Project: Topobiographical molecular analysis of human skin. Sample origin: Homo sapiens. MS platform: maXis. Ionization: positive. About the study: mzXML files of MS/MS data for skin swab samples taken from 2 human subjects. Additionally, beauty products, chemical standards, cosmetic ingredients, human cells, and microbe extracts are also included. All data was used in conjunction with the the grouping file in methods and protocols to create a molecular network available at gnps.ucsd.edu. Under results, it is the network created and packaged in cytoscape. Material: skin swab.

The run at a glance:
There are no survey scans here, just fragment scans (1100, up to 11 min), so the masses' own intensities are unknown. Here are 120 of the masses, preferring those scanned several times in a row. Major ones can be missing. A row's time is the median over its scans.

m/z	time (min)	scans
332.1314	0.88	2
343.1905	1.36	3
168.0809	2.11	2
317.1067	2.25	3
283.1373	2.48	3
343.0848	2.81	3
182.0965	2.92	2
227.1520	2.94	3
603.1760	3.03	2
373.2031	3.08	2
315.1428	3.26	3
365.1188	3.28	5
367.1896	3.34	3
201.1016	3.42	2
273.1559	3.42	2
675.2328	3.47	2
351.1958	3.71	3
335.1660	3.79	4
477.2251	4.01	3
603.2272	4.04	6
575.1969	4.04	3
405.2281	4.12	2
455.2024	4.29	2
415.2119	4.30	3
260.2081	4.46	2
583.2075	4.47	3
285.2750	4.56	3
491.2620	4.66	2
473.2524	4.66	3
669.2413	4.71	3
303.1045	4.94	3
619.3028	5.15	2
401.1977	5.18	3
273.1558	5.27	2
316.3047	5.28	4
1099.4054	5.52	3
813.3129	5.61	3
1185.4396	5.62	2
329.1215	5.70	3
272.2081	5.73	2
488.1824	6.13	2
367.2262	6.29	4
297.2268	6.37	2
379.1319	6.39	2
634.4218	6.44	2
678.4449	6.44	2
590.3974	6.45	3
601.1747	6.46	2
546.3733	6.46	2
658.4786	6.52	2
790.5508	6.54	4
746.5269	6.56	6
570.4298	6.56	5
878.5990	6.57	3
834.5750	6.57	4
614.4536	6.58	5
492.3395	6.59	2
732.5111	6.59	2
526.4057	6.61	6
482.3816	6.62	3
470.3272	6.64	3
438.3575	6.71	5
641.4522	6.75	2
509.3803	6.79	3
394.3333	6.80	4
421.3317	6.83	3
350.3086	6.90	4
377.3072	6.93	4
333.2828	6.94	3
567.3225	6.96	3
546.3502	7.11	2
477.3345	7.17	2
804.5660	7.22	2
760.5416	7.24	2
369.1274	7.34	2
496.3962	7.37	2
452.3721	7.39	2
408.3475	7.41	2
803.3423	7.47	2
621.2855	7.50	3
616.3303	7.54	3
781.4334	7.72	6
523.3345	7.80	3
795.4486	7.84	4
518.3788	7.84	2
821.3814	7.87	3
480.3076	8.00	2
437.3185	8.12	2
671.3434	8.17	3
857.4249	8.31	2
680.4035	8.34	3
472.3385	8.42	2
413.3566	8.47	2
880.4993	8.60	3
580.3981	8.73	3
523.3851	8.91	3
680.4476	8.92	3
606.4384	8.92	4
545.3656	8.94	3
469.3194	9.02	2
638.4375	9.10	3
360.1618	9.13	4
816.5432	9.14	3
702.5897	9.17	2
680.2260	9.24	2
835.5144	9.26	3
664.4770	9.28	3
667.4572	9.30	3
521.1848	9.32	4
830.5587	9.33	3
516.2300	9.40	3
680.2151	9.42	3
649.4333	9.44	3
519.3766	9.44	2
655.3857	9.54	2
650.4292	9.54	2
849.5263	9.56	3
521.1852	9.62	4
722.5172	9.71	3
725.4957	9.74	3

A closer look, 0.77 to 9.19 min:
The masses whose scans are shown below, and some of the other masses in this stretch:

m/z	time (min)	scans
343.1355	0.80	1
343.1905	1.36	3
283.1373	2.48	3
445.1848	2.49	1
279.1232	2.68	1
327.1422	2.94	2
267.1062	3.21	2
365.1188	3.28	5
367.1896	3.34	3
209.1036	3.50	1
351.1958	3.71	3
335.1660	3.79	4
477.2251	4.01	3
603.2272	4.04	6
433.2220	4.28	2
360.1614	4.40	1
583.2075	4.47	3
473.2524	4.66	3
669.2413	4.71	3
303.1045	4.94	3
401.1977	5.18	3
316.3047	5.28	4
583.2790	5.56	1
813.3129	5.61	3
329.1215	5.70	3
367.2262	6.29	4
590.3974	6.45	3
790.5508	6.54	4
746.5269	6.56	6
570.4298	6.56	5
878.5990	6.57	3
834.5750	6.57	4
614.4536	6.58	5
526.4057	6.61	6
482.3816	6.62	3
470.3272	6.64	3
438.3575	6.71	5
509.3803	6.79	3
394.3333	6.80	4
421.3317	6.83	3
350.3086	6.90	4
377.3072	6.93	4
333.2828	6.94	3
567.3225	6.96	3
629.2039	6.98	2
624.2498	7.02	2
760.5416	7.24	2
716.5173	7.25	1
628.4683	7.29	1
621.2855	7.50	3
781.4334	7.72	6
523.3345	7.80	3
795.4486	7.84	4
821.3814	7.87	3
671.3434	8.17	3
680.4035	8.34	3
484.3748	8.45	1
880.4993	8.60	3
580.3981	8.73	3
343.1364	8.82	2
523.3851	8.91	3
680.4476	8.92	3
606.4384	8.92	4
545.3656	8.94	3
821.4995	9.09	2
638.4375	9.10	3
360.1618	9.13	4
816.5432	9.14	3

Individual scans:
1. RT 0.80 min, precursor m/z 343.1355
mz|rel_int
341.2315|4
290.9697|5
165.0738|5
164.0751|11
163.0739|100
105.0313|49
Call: Best ion formula, uncertain: C16H23O8+.
Chance of each structure for C16H22O8 [M+H]+:
O=C(OCCCOC1OC(CO)C(O)C(O)C1O)c1ccccc1 (in silico) 10%
none of these 90%
Assigned peaks:
m/z 105.0313 C7H5O+
m/z 163.0739 C10H11O2+
m/z 165.0738 C6H13O5+

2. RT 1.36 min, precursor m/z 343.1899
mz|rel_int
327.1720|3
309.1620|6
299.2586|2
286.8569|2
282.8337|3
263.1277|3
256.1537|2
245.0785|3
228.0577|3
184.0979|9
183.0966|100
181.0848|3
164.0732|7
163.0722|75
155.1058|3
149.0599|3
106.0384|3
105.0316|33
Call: Best ion formula, uncertain: C21H27O4+. Much of the strong signal is not assigned to this ion.

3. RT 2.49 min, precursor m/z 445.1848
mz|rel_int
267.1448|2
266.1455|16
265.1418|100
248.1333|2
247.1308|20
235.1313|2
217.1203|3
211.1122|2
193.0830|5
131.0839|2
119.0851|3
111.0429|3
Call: Best ion formula, uncertain: C22H30NaO8+. This scan alone may not settle the call.

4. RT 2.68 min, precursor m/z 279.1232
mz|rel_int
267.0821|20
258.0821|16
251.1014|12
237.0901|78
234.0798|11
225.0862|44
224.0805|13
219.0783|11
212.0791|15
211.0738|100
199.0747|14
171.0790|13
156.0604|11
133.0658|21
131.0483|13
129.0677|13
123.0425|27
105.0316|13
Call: Best ion formula, uncertain: C15H19O5+.
Assigned peaks:
m/z 105.0316 C7H5O+
m/z 123.0425 C7H7O2+
m/z 129.0677 C10H9+
m/z 131.0483 C9H7O+
m/z 133.0658 C9H9O+
m/z 171.0790 C12H11O+
m/z 199.0747 C13H11O2+
m/z 211.0738 C14H11O2+

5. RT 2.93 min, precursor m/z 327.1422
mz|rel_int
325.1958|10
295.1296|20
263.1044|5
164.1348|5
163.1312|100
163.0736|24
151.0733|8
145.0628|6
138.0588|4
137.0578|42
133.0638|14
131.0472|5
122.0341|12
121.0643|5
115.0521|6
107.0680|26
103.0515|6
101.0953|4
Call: Best ion formula, uncertain: C14H24NaO7+. The call may need more than this one scan.
Assigned peaks:
m/z 101.0953 C6H13O+
m/z 107.0680 C4H11O3+
m/z 121.0643 C8H9O+
m/z 133.0638 C9H9O+
m/z 163.1312 C8H19O3+

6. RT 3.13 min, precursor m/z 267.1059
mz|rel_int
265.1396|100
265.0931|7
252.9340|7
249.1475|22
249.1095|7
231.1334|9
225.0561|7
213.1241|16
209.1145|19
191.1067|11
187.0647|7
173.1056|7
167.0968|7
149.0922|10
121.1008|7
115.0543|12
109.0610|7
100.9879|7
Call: Best ion formula, uncertain: C11H15N4O4+. The call may need more than this one scan.

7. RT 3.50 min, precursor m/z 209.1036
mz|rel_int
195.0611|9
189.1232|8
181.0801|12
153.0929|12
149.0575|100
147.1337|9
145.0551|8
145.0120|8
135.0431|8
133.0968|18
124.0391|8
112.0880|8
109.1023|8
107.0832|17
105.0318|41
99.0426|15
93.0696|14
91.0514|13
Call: Best ion formula, uncertain: C9H13N4O2+.
Assigned peaks:
m/z 91.0514 C2H7N2O2+
m/z 93.0696 C7H9+
m/z 99.0426 C5H7O2+
m/z 105.0318 C7H5O+
m/z 124.0391 C6H6NO2+ (loss of C3H7N3)

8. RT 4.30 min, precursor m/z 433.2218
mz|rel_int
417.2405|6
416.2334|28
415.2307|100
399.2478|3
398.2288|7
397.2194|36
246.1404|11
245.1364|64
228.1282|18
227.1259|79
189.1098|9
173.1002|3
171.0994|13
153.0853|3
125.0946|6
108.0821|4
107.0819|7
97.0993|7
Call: Best ion formula, uncertain: C24H33O7+. The call may need more than this one scan.

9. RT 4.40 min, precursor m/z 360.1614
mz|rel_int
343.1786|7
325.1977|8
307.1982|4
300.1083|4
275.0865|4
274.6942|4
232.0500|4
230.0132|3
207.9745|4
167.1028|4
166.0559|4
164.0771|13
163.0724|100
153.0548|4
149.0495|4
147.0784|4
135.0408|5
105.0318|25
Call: Best ion formula, uncertain: C16H26NO8+. This scan alone may not settle the call. Much of the strong signal is not assigned to this ion.

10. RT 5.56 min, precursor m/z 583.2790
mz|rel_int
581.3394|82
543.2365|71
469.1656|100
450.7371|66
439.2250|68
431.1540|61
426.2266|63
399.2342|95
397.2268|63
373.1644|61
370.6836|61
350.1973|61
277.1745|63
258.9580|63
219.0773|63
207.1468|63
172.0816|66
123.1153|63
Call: Best ion formula, uncertain: C38H40NaO4+. Another ion of the same compound would help confirm this.

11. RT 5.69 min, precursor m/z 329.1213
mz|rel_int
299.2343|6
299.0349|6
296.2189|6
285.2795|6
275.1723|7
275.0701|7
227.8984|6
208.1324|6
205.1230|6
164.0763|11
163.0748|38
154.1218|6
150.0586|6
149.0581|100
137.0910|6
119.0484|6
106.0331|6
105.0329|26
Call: Ion C16H17N4O4+, likely [M+H]+ of C16H16N4O4; structure open. This scan alone may not settle the call.
Assigned peaks:
m/z 105.0329 C7H5O+
m/z 119.0484 C8H7O+
m/z 149.0581 C9H9O2+
m/z 163.0748 C10H11O2+
m/z 205.1230 C13H17O2+

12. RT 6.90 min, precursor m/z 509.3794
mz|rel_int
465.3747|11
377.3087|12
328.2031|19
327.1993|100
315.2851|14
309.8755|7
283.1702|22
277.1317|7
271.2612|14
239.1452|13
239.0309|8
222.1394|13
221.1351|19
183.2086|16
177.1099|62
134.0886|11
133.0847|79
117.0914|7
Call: Best ion formula, uncertain: C30H53O6+. This scan alone may not settle the call.
Assigned peaks:
m/z 117.0914 C6H13O2+
m/z 183.2086 C13H27+
m/z 221.1351 C10H21O5+
m/z 239.1452 C10H23O6+
m/z 271.2612 C17H35O2+
m/z 315.2851 C19H39O3+

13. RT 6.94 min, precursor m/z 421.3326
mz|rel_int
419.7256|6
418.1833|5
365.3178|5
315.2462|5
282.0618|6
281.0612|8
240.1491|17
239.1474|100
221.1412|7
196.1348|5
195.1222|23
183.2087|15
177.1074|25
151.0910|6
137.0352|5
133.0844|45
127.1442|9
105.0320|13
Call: Best ion formula, uncertain: C26H45O4+. This scan alone may not settle the call. Much of the strong signal is not assigned to this ion.

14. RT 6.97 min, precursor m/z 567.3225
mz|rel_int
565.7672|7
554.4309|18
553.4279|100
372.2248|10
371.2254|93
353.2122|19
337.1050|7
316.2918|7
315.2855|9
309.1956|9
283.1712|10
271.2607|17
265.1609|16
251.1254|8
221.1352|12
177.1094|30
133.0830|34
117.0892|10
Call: Best ion formula, uncertain: C25H52NaO10S+. This scan alone may not settle the call.
Chance of each structure for C25H52O10S [M+Na]+:
CCCCCCCCCCCCCOCCOCCOCCOCCOCCOCCOS(=O)(=O)O 34%
none of these 66%
Assigned peaks:
m/z 117.0892 C6H13O2+
m/z 177.1094 C8H17O4+
m/z 271.2607 C17H35O2+
m/z 315.2855 C19H39O3+
m/z 337.1050 C11H22NaO10+
m/z 353.2122 C16H33O8+
m/z 371.2254 C16H35O9+

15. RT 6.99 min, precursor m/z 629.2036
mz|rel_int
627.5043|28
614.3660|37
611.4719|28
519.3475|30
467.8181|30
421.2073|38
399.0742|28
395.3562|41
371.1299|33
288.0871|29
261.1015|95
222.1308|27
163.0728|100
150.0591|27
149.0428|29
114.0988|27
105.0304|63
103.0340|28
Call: Best ion formula, uncertain: C26H38NaO16+. Another ion of the same compound would help confirm this.

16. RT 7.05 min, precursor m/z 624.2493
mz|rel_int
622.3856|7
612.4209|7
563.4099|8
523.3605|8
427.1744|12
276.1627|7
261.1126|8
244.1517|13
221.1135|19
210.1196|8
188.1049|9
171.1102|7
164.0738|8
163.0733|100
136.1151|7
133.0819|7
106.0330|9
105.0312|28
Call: Best ion formula, uncertain: C26H42NO16+. This scan alone may not settle the call.
Assigned peaks:
m/z 105.0312 C7H5O+
m/z 163.0733 C10H11O2+
m/z 188.1049 C12H14NO+
m/z 221.1135 C13H17O3+
m/z 244.1517 C12H22NO4+
m/z 261.1126 C15H17O4+

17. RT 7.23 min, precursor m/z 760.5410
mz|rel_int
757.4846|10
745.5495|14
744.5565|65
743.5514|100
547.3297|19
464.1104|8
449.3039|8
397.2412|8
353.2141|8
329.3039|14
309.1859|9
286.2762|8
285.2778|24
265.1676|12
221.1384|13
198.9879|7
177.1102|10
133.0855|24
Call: Best ion formula, uncertain: C37H78NO14+.

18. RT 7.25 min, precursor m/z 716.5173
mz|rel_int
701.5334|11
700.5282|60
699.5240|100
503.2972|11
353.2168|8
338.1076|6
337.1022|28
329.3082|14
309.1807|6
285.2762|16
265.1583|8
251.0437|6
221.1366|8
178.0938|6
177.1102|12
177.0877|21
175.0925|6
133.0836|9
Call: Best ion formula, uncertain: C35H74NO13+.

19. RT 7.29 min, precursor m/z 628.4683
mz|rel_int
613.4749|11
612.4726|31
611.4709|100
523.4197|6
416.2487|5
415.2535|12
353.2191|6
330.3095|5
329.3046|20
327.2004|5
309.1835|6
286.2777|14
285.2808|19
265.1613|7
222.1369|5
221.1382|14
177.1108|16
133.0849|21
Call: Best ion formula, uncertain: C34H66N3O5S+.
Chance of each structure for C34H65N3O5S [M+H]+:
Squalamine, CC(C)C(CCC(C)C1CCC2C3C(O)CC4CC(NCCCNCCCCN)CCC4(C)C3CCC12C)OS(=O)(=O)O 36%
none of these 64%
Assigned peaks:
m/z 265.1613 C16H25OS+
m/z 329.3046 C20H41O3+
m/z 415.2535 C22H39O5S+
m/z 416.2487 C21H38NO5S+

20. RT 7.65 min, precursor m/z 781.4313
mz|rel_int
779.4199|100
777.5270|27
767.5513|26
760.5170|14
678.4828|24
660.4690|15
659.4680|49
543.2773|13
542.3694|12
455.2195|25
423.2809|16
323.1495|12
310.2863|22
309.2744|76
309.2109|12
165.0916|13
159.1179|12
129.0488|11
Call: Best ion formula, uncertain: C39H66NaO14+. Another ion of the same compound would help confirm this.

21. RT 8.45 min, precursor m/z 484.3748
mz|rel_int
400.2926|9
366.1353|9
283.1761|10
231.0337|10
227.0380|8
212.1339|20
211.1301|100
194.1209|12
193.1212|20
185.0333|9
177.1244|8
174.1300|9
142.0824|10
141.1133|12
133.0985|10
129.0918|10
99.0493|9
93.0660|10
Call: Best ion formula, uncertain: C29H51NNaO3+. Another ion of the same compound would help confirm this.
Assigned peaks:
m/z 129.0918 C7H13O2+
m/z 142.0824 C5H13NNaO2+
m/z 193.1212 C12H17O2+

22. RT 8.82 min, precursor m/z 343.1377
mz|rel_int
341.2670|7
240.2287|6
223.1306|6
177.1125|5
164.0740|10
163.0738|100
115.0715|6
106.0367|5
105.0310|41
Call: Ion C16H23O8+, likely [M+H]+ of C16H22O8; structure open. This scan alone may not settle the call.
Assigned peaks:
m/z 105.0310 C7H5O+
m/z 163.0738 C10H11O2+
m/z 177.1125 C8H17O4+
m/z 223.1306 C13H19O3+

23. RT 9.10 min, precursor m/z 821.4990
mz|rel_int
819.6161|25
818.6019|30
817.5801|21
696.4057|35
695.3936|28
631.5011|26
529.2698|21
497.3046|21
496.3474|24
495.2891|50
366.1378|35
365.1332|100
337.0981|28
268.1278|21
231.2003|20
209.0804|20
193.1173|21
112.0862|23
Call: Ion C43H74NaO13+, likely [M+Na]+ of C43H74O13; structure open. Another ion of the same compound would help confirm this.
Assigned peaks:
m/z 193.1173 C10H18NaO2+
m/z 209.0804 C11H13O4+
m/z 529.2698 C28H42NaO8+
m/z 631.5011 C41H68NaO3+

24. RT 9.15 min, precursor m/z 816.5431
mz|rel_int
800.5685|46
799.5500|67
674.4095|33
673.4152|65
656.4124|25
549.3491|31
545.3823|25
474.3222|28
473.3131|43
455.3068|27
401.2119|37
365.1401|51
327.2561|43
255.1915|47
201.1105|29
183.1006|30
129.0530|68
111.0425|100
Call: Comes out with scan 23, and the two masses fit one molecule, C43H74O13, as [M+Na]+ there and [M+NH4]+ here. That would make the ion C43H78NO13+.
Assigned peaks:
m/z 111.0425 C6H7O2+
m/z 129.0530 C6H9O3+
m/z 183.1006 C10H15O3+
m/z 201.1105 C10H17O4+
m/z 255.1915 C15H27O3+
m/z 473.3131 C25H45O8+
m/z 656.4124 C31H62NO13+
m/z 673.4152 C35H61O12+
m/z 674.4095 C34H60NO12+

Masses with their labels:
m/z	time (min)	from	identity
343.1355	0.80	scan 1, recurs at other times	tentatively C16H23O8+ (perhaps background, or a peak's tail)
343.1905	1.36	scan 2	tentatively C21H27O4+ (the spectrum may be mixed)
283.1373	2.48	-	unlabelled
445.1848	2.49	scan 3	tentatively C22H30NaO8+
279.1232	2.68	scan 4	tentatively C15H19O5+
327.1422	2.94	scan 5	tentatively C14H24NaO7+
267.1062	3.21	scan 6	tentatively C11H15N4O4+
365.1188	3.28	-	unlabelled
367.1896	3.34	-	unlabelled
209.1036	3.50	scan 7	tentatively C9H13N4O2+
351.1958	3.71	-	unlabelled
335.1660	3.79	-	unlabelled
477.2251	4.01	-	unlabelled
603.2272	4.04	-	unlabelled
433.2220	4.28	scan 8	tentatively C24H33O7+
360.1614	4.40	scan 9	tentatively C16H26NO8+ (the spectrum may be mixed)
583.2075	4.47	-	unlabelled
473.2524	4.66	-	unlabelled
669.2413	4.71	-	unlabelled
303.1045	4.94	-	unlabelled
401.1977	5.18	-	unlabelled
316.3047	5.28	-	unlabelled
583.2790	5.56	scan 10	tentatively C38H40NaO4+
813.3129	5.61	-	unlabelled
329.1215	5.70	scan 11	probably C16H16N4O4 [M+H]+
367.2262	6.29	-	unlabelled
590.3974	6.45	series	probably an ethoxylated polymer, one of a series with steps of C2H4O
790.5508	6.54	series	probably an ethoxylated polymer, one of a series with steps of C2H4O
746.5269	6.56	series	probably an ethoxylated polymer, one of a series with steps of C2H4O
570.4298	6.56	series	probably an ethoxylated polymer, one of a series with steps of C2H4O
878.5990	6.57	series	probably an ethoxylated polymer, one of a series with steps of C2H4O
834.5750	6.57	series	probably an ethoxylated polymer, one of a series with steps of C2H4O
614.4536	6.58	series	probably an ethoxylated polymer, one of a series with steps of C2H4O
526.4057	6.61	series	probably an ethoxylated polymer, one of a series with steps of C2H4O
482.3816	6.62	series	probably an ethoxylated polymer, one of a series with steps of C2H4O
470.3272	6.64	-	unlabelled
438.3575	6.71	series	probably an ethoxylated polymer, one of a series with steps of C2H4O
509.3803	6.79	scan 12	tentatively C30H53O6+, in a PEG-type series, so probably a contaminant
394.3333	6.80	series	probably an ethoxylated polymer, one of a series with steps of C2H4O
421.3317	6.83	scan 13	tentatively C26H45O4+ (the spectrum may be mixed)
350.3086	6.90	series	probably an ethoxylated polymer, one of a series with steps of C2H4O
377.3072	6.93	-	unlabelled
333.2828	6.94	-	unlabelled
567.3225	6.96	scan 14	tentatively C25H52NaO10S+
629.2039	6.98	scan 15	tentatively C26H38NaO16+
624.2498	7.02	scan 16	tentatively C26H42NO16+
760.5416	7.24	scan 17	tentatively C37H78NO14+, in a PEG-type series, so probably a contaminant
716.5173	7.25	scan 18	tentatively C35H74NO13+, in a PEG-type series, so probably a contaminant
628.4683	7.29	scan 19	tentatively C34H66N3O5S+
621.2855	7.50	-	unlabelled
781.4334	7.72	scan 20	tentatively C39H66NaO14+
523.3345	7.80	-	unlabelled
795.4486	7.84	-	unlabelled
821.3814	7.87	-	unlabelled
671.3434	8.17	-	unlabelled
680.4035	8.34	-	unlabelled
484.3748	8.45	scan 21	tentatively C29H51NNaO3+
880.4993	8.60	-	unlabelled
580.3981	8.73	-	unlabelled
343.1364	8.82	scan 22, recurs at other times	probably C16H22O8 [M+H]+ (perhaps background, or a peak's tail)
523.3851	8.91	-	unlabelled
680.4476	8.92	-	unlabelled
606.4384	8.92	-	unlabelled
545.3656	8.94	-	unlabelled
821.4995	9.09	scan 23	probably C43H74O13 [M+Na]+
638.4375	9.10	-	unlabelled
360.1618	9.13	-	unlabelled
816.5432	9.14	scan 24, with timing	probably [M+NH4]+ of the molecule that gives 821.4995 (C43H74O13)

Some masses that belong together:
- At 9.09 min, 2 masses probably come from one molecule, C43H74O13: 821.4995 [M+Na]+ and 816.5432 [M+NH4]+.